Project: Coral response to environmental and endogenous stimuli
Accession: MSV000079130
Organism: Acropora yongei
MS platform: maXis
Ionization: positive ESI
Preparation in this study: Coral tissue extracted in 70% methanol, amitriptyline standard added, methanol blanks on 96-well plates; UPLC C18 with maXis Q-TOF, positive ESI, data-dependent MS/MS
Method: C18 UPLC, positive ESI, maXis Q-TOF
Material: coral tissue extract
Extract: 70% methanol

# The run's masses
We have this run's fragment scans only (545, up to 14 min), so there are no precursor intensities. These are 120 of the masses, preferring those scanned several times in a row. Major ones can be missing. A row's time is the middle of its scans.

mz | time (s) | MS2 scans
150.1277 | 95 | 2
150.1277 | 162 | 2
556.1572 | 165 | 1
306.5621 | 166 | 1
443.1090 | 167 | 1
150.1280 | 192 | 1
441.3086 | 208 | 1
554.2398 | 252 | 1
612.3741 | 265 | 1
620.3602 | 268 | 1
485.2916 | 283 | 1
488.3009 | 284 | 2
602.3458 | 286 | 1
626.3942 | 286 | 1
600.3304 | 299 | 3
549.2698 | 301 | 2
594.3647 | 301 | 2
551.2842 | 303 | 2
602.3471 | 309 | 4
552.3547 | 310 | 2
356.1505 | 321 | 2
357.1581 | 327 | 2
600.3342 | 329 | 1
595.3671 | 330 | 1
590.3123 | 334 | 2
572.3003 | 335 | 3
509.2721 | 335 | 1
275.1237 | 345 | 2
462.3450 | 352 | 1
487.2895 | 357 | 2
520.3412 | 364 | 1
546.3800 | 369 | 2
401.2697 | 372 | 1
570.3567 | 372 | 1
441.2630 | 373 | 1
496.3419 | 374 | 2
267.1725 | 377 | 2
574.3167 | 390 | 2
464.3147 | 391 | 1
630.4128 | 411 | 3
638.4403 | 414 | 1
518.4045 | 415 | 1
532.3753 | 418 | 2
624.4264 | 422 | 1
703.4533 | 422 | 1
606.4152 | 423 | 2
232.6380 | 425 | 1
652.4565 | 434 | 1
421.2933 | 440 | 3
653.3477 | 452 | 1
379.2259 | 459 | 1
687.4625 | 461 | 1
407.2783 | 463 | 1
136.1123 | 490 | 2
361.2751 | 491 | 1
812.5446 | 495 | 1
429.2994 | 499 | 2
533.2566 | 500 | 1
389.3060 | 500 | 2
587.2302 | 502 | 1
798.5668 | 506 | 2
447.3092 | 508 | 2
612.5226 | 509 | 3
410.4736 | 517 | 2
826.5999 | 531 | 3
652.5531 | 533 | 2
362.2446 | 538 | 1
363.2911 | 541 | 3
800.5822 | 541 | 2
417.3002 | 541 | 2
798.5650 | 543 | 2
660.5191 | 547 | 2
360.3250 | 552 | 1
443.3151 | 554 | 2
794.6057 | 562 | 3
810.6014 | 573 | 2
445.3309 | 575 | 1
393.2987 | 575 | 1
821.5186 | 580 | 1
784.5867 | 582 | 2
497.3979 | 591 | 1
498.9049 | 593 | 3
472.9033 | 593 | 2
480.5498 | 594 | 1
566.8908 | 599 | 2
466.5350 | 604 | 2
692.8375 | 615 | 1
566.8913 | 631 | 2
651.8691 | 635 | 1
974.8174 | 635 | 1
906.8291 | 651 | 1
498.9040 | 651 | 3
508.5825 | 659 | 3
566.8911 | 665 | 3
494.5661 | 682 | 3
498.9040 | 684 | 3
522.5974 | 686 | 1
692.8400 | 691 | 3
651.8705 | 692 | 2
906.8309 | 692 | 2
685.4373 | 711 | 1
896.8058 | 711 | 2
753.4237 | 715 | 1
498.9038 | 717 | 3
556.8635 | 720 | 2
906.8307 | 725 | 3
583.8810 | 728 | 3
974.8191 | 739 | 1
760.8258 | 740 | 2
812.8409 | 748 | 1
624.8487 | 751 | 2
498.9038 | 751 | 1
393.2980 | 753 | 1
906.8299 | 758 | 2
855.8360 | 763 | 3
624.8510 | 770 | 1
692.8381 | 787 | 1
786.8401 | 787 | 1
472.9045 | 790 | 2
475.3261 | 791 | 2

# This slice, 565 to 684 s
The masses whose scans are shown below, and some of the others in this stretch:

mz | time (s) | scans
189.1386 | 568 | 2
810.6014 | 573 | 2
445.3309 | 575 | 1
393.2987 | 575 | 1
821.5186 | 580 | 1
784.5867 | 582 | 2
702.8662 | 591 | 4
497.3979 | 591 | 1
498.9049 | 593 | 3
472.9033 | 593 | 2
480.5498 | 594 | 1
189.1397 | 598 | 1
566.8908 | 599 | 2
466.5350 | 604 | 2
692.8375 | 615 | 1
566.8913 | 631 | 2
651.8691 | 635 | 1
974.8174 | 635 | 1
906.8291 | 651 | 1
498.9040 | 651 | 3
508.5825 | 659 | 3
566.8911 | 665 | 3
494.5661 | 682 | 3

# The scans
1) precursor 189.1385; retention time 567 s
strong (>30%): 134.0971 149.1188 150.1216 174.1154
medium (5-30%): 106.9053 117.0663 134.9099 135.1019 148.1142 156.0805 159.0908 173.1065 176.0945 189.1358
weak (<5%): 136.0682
Ion formula C12H17N2+; adduct and structure open. A better scan would help confirm this.
Peak formulas, by exact mass:
  134.0971 C9H12N+
  159.0908 C10H11N2+
  173.1065 C11H13N2+

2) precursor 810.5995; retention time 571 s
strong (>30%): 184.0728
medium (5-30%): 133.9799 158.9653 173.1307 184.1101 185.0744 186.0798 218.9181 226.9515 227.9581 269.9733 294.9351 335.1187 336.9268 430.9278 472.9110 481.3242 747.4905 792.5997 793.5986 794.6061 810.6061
Likely the lipid PC 38:4 (C46H84NO8P, [M+H]+).
Peak formulas, by exact mass:
  173.1307 C13H17+
  184.0728 C5H15NO4P+
  481.3242 C24H50O7P+
  810.6061 precursor

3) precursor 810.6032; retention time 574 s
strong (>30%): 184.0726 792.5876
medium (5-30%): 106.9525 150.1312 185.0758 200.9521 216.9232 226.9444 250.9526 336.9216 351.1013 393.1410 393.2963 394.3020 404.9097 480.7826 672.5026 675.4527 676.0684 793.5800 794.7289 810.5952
Likely the lipid PC 38:4 (C46H84NO8P, [M+H]+).
Peak formulas, by exact mass:
  106.9525 CO4P+
  184.0726 C5H15NO4P+
  393.2963 C24H41O4+
  672.5026 C37H71NO7P+
  792.5876 C46H83NO7P+
  793.5800 C46H82O8P+
  810.5952 precursor

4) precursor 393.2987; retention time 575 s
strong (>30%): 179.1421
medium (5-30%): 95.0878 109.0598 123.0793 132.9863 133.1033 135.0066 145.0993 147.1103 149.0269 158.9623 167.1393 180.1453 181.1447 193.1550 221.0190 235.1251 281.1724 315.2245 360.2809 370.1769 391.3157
Tentative composition C24H41O4+. Some main peaks are unassigned, so the spectrum may be mixed.

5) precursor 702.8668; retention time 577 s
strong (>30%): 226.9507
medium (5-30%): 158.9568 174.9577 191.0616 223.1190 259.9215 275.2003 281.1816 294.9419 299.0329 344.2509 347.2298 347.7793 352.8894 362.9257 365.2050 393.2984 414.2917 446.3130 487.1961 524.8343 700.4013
Likely salt cluster ion. A better scan would help confirm this.

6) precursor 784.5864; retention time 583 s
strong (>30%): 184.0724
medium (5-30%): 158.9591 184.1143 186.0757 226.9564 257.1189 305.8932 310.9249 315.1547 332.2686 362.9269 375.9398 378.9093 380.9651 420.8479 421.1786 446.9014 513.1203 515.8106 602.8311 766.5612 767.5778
Ion C44H83NO8P+, likely [M+H]+ of C44H82NO8P; structure open. Some main peaks are unassigned, so the spectrum may be mixed.

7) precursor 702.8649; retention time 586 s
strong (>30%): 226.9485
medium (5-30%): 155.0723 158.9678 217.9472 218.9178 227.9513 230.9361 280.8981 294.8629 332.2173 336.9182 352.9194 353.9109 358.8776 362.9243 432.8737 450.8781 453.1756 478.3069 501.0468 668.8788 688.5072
Likely salt cluster ion. A better scan would help confirm this.

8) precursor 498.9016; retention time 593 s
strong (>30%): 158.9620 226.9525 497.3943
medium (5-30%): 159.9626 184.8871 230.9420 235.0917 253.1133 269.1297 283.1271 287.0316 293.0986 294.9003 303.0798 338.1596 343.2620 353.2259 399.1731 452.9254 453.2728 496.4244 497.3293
Likely salt cluster ion. A better scan would help confirm this.

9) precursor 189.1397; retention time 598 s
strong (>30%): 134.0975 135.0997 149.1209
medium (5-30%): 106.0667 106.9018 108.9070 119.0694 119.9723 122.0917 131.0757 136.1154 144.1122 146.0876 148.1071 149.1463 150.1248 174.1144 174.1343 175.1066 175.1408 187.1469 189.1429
Ion formula C12H17N2+; adduct and structure open. A better scan would help confirm this. Some main peaks are unassigned, so the spectrum may be mixed.

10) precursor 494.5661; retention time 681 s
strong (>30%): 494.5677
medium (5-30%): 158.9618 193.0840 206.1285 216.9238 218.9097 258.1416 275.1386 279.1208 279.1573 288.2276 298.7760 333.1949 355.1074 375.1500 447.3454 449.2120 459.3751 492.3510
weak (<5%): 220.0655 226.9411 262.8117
Tentative composition C34H72N+.

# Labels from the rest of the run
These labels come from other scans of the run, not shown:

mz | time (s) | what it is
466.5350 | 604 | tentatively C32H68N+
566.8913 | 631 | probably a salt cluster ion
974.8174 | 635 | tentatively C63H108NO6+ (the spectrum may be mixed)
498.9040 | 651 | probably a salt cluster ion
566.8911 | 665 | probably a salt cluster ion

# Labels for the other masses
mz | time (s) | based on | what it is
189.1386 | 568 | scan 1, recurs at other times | probably C12H17N2+ (perhaps background, or a peak's tail)
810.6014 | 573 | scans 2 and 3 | likely PC 38:4, C46H84NO8P [M+H]+
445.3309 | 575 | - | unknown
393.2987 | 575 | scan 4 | tentatively C24H41O4+ (the spectrum may be mixed)
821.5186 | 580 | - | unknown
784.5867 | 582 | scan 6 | probably C44H82NO8P [M+H]+ (the spectrum may be mixed)
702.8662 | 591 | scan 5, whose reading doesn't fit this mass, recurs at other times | unknown (perhaps background, or a peak's tail)
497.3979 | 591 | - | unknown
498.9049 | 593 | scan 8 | probably a salt cluster ion
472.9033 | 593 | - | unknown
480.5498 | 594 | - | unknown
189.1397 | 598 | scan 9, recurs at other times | probably C12H17N2+ (the spectrum may be mixed) (perhaps background, or a peak's tail)
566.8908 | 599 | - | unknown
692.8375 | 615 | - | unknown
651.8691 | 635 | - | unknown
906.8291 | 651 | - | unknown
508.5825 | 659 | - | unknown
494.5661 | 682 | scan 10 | tentatively C34H72N+